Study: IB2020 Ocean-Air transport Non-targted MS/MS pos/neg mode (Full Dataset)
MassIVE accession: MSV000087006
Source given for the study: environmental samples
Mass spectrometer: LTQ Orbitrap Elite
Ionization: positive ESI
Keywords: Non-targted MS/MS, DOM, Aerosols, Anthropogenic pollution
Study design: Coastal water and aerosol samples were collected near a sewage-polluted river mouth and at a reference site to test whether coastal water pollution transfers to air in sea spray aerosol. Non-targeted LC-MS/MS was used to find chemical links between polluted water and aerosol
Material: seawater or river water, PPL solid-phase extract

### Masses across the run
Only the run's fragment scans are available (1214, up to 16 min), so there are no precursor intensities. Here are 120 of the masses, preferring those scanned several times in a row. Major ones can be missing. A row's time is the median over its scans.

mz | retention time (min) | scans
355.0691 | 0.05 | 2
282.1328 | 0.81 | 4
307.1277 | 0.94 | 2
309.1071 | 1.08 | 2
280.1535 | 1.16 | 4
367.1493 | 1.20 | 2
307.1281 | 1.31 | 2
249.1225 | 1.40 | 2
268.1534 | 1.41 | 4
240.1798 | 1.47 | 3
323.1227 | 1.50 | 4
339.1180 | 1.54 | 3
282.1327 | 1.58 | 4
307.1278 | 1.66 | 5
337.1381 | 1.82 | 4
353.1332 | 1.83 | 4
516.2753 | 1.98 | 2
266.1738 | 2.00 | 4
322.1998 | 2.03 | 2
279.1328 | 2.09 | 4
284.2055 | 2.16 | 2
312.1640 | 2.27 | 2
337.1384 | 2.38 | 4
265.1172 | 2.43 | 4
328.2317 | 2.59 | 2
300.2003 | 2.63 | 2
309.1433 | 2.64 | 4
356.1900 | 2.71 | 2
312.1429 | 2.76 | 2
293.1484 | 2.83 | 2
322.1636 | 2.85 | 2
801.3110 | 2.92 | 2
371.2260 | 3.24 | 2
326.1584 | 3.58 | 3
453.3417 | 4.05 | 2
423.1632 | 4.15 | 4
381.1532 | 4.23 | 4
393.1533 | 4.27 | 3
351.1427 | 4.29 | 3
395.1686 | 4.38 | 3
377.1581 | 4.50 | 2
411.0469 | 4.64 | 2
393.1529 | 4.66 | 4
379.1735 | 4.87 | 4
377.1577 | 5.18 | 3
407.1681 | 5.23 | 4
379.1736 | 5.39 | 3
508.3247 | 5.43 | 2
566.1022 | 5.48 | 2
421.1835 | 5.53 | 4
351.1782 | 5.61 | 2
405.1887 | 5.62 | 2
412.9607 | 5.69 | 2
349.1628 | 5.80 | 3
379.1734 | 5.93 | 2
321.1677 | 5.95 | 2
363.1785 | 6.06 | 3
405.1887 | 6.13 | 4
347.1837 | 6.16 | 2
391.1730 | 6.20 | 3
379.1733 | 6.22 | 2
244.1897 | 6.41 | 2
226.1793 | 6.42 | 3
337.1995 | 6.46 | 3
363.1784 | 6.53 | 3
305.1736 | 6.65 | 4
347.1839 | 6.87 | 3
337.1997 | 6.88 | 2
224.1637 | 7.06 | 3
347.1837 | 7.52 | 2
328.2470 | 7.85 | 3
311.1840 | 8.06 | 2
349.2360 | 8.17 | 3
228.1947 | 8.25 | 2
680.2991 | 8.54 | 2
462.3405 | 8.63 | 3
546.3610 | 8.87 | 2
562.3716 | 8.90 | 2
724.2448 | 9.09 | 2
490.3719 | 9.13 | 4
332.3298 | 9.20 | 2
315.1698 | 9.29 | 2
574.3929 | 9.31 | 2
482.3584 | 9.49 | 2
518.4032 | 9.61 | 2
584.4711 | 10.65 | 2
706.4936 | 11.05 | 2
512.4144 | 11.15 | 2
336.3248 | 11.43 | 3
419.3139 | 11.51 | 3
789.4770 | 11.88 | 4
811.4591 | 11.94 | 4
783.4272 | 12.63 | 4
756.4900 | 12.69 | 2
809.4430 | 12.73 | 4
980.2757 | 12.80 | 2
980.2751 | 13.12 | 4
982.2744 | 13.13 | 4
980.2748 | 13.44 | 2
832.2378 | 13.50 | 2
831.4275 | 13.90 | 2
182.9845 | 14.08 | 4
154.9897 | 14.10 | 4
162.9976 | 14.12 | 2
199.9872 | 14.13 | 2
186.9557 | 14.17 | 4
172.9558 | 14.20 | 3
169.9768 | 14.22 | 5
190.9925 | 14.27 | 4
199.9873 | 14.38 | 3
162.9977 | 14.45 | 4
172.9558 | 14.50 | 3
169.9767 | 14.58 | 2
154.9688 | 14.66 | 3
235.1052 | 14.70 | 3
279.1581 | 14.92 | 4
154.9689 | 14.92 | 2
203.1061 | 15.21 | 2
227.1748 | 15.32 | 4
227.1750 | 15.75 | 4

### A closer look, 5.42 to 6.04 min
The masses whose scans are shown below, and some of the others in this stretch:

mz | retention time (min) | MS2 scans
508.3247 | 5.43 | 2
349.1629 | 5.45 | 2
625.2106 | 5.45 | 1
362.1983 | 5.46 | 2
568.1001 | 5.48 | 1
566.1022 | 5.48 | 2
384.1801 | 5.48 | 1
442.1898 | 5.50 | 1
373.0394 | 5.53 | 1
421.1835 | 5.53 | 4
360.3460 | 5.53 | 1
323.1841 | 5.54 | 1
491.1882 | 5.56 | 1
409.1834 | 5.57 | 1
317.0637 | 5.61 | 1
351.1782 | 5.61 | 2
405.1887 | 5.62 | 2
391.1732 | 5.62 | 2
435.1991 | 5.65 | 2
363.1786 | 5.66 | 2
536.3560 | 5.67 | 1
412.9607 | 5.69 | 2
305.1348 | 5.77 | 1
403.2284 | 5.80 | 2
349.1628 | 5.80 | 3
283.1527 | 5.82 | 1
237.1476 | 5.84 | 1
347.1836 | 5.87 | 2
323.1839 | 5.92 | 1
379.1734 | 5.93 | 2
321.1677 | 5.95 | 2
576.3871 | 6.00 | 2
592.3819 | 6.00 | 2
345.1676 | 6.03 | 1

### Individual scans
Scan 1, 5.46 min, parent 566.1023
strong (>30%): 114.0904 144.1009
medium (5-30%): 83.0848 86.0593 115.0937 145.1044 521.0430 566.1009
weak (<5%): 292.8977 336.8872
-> Small ions: 144.1009 C7H14NO2+, 114.0904 C6H12NO+, 86.0593 C4H8NO+, 83.0848 C6H11+.

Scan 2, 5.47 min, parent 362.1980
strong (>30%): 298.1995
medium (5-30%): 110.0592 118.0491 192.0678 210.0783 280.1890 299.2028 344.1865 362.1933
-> Ion formula probably C17H32NO5S+. A better scan would help confirm this. (p = 0.79).
Annotated peaks: 362.1933: C17H32NO5S+ precursor; 344.1865: C17H30NO4S+ (H2O lost); 298.1995: C16H28NO4+ (CH4OS lost); 280.1890: C16H26NO3+; 210.0783: C7H16NO4S+; 192.0678: C7H14NO3S+; 118.0491: C4H8NO3+; 110.0592: C6H8NO+

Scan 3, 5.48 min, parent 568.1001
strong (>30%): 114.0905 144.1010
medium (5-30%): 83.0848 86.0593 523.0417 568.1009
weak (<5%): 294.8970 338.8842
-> Small ions: 144.1010 C7H14NO2+, 114.0905 C6H12NO+, 86.0593 C4H8NO+, 83.0848 C6H11+.

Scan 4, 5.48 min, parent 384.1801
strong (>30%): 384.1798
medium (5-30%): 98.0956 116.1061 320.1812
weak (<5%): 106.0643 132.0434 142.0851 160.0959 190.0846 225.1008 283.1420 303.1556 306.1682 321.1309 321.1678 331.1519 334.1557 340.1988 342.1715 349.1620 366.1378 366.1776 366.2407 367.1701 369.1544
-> Ion formula probably C17H31NNaO5S+. This ion alone may not settle the call. (p = 0.78).
Annotated peaks: 384.1798: C17H31NNaO5S+ precursor; 320.1812: C16H27NNaO4+ (CH4OS lost); 160.0959: C7H14NO3+; 142.0851: C7H12NO2+; 116.1061: C6H14NO+; 106.0643: C7H8N+; 98.0956: C6H12N+

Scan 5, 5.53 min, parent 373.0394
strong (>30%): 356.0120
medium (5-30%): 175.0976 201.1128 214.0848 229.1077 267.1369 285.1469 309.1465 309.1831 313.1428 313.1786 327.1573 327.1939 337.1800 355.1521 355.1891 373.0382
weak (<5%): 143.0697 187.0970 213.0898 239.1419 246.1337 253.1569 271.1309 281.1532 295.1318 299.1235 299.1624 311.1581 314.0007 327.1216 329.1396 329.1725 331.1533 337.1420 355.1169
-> Neutral losses: NH3 to 356.0120. Ranked ion formulas (unconfirmed): C11H15N2NaO9P+, score 0.21.

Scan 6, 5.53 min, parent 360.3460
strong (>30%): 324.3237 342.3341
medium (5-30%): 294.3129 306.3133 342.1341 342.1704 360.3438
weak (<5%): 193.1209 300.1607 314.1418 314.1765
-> Ion C21H46NO3+, likely [M+H]+ of C21H45NO3; structure open. (p = 0.95).
Annotated peaks: 360.3438: C21H46NO3+ precursor; 342.3341: C21H44NO2+ (H2O lost); 324.3237: C21H42NO+ (2 H2O lost); 306.3133: C21H40N+ (3 H2O lost); 294.3129: C20H40N+

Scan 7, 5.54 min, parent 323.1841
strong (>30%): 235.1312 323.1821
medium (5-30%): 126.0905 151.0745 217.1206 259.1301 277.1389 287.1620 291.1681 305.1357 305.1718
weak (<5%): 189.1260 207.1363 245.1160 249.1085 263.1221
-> The ion is C18H27O5+. (p = 1.00).
Annotated peaks: 323.1821: C18H27O5+ precursor; 305.1718: C18H25O4+ (H2O lost); 287.1620: C18H23O3+ (2 H2O lost); 259.1301: C16H19O3+; 235.1312: C14H19O3+ (C4H8O2 lost); 217.1206: C14H17O2+; 207.1363: C13H19O2+; 151.0745: C9H11O2+

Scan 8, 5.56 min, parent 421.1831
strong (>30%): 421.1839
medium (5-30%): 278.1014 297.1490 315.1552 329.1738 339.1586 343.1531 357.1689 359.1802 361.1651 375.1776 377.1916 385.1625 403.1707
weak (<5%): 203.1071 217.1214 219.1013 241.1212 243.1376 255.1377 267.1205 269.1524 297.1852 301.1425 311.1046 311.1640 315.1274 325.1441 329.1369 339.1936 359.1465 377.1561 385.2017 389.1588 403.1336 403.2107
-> Ion C22H29O8+, likely [M+H]+ of C22H28O8; structure open.

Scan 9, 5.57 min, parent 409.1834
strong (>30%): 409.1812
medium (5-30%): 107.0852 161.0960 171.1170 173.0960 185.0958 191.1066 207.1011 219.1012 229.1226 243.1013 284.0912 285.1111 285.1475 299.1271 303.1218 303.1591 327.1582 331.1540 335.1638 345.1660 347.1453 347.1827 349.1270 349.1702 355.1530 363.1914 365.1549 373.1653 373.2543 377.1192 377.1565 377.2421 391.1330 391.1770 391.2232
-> Ion formula probably C21H29O8+.

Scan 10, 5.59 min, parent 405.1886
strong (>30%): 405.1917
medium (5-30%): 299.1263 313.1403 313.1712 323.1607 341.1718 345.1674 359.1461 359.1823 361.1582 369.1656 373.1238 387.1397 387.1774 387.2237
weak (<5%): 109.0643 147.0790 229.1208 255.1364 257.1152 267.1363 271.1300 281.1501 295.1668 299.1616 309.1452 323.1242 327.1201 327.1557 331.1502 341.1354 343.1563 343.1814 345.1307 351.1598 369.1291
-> Neutral losses: H2O to 387.1774, 2 H2O to 369.1656, CH2O2 to 359.1823, CH2O2 + H2O to 341.1718. Ranked ion formulas (unconfirmed): C22H29O7+, score 0.92. The first would be C22H28O7 as [M+H]+. Assuming C22H29O7+: fragments: 387.1774 C22H27O6+, 359.1823 C21H27O5+, 359.1461 C20H23O6+, 345.1674 C20H25O5+, 345.1307 C19H21O6+, 341.1718 C21H25O4+, 341.1354 C20H21O5+, 327.1201 C19H19O5+, 313.1403 C19H21O4+, 299.1616 C19H23O3+, 299.1263 C18H19O4+, 295.1668 C20H23O2+, 271.1300 C17H19O3+, 267.1363 C18H19O2+, 257.1152 C16H17O3+, 255.1364 C17H19O2+, 229.1208 C15H17O2+, 147.0790 C10H11O+, 109.0643 C7H9O+.

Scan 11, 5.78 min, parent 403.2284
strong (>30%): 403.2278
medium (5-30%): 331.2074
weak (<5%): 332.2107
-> The ion is C18H36NaO8+. (p = 0.95).
Annotated peaks: 403.2278: C18H36NaO8+ precursor; 331.2074: C15H32NaO6+ (C3H4O2 lost)

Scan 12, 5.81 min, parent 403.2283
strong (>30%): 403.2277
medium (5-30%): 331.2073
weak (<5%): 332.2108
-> The ion is C18H36NaO8+. (p = 0.95).
Annotated peaks: 403.2277: C18H36NaO8+ precursor; 331.2073: C15H32NaO6+ (C3H4O2 lost)

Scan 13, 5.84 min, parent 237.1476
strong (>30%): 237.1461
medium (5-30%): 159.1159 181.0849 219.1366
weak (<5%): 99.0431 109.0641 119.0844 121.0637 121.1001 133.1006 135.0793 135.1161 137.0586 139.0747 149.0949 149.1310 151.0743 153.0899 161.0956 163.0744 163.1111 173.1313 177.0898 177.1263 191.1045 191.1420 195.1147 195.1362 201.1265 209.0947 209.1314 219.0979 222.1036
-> Ion C14H21O3+, likely [M+H]+ of C14H20O3; structure open. (p = 0.87).
Annotated peaks: 237.1461: C14H21O3+ precursor; 219.1366: C14H19O2+ (H2O lost); 201.1265: C14H17O+ (2 H2O lost); 195.1362: C12H19O2+ (C2H2O lost); 191.1420: C13H19O+ (CH2O2 lost); 191.1045: C12H15O2+ (C2H6O lost); 181.0849: C10H13O3+ (C4H8 lost); 177.1263: C12H17O+ (C2H4O2 lost); 177.0898: C11H13O2+ (C3H8O lost); 173.1313: C13H17+ (CH2O2 + H2O lost); 163.1111: C11H15O+ (C3H6O2 lost); 163.0744: C10H11O2+ (C4H10O lost); 161.0956: C11H13O+ (C3H8O2 lost); 159.1159: C12H15+ (C2H6O3 lost); 153.0899: C9H13O2+ (C5H8O lost); 151.0743: C9H11O2+ (C5H10O lost); 149.1310: C11H17+ (C3H4O3 lost); 149.0949: C10H13O+ (C4H8O2 lost); 139.0747: C8H11O2+ (C6H10O lost); 137.0586: C8H9O2+; 135.1161: C10H15+; 135.0793: C9H11O+; 133.1006: C10H13+; 121.1001: C9H13+; 121.0637: C8H9O+; 119.0844: C9H11+; 109.0641: C7H9O+; 99.0431: C5H7O2+

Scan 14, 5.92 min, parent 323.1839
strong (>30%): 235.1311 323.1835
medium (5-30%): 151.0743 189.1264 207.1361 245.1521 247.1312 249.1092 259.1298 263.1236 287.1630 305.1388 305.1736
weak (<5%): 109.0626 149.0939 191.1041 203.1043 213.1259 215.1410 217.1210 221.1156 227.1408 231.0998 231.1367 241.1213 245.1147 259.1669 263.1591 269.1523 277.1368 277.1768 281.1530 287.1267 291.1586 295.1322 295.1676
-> The ion is C18H27O5+. (p = 0.98).
Annotated peaks: 323.1835: C18H27O5+ precursor; 305.1736: C18H25O4+ (H2O lost); 287.1630: C18H23O3+ (2 H2O lost); 269.1523: C18H21O2+ (3 H2O lost); 259.1669: C17H23O2+ (CH2O2 + H2O lost); 247.1312: C15H19O3+ (C3H8O2 lost); 245.1521: C16H21O2+ (C2H6O3 lost); 245.1147: C15H17O3+; 241.1213: C16H17O2+; 235.1311: C14H19O3+ (C4H8O2 lost); 231.1367: C15H19O2+ (C3H8O3 lost); 227.1408: C16H19O+; 221.1156: C13H17O3+; 217.1210: C14H17O2+; 215.1410: C15H19O+; 213.1259: C15H17O+; 207.1361: C13H19O2+; 189.1264: C13H17O+; 151.0743: C9H11O2+

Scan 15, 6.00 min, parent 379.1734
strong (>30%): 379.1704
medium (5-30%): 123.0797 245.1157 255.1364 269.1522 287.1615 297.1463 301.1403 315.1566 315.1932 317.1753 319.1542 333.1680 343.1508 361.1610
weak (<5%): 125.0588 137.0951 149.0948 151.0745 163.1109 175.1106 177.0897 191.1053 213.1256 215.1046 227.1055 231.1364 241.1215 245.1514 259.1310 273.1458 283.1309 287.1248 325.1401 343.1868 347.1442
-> Ion C20H27O7+, likely [M+H]+ of C20H26O7; structure open. (p = 0.84).
Annotated peaks: 379.1704: C20H27O7+ precursor; 361.1610: C20H25O6+ (H2O lost); 343.1508: C20H23O5+ (2 H2O lost); 333.1680: C19H25O5+ (CH2O2 lost); 315.1566: C19H23O4+ (CH2O2 + H2O lost); 297.1463: C19H21O3+; 287.1615: C18H23O3+ (C2H4O4 lost); 283.1309: C18H19O3+; 273.1458: C17H21O3+; 269.1522: C18H21O2+; 259.1310: C16H19O3+; 255.1364: C17H19O2+; 245.1514: C16H21O2+; 245.1157: C15H17O3+; 241.1215: C16H17O2+; 231.1364: C15H19O2+; 227.1055: C15H15O2+; 215.1046: C14H15O2+; 213.1256: C15H17O+; 191.1053: C12H15O2+; 177.0897: C11H13O2+; 175.1106: C12H15O+; 163.1109: C11H15O+; 151.0745: C9H11O2+; 149.0948: C10H13O+; 137.0951: C9H13O+; 125.0588: C7H9O2+; 123.0797: C8H11O+

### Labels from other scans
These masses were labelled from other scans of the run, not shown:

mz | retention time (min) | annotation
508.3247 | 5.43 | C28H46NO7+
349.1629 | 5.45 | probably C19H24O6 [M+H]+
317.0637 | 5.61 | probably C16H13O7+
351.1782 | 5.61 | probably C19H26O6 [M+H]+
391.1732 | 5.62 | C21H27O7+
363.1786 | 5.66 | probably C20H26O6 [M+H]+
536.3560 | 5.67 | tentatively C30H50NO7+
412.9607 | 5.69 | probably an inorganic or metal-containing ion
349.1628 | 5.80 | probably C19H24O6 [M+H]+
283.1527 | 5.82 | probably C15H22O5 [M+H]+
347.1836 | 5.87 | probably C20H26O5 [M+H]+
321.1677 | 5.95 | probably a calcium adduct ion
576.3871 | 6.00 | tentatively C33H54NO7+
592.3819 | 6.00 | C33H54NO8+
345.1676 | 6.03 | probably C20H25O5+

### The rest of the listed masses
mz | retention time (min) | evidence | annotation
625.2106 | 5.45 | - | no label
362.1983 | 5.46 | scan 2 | tentatively C17H32NO5S+
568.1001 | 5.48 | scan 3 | no label
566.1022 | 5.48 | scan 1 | no label
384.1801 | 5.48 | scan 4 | tentatively C17H31NNaO5S+
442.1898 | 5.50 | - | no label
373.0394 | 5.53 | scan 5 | no label
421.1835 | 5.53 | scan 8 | probably C22H28O8 [M+H]+
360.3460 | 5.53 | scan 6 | probably C21H45NO3 [M+H]+
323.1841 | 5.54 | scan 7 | C18H27O5+
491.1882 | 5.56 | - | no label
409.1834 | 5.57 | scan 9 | tentatively C21H29O8+
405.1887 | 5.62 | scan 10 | no label
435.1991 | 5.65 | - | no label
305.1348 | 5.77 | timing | probably [M+Na]+ of the molecule that gives 283.1527 (C15H22O5)
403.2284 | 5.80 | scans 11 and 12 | C18H36NaO8+
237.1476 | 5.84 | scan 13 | probably C14H20O3 [M+H]+
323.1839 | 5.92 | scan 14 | C18H27O5+
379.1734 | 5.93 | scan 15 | probably C20H26O7 [M+H]+

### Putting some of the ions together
- At 5.82 min, 2 masses probably come from one molecule, C15H22O5: 283.1527 [M+H]+ and 305.1348 [M+Na]+.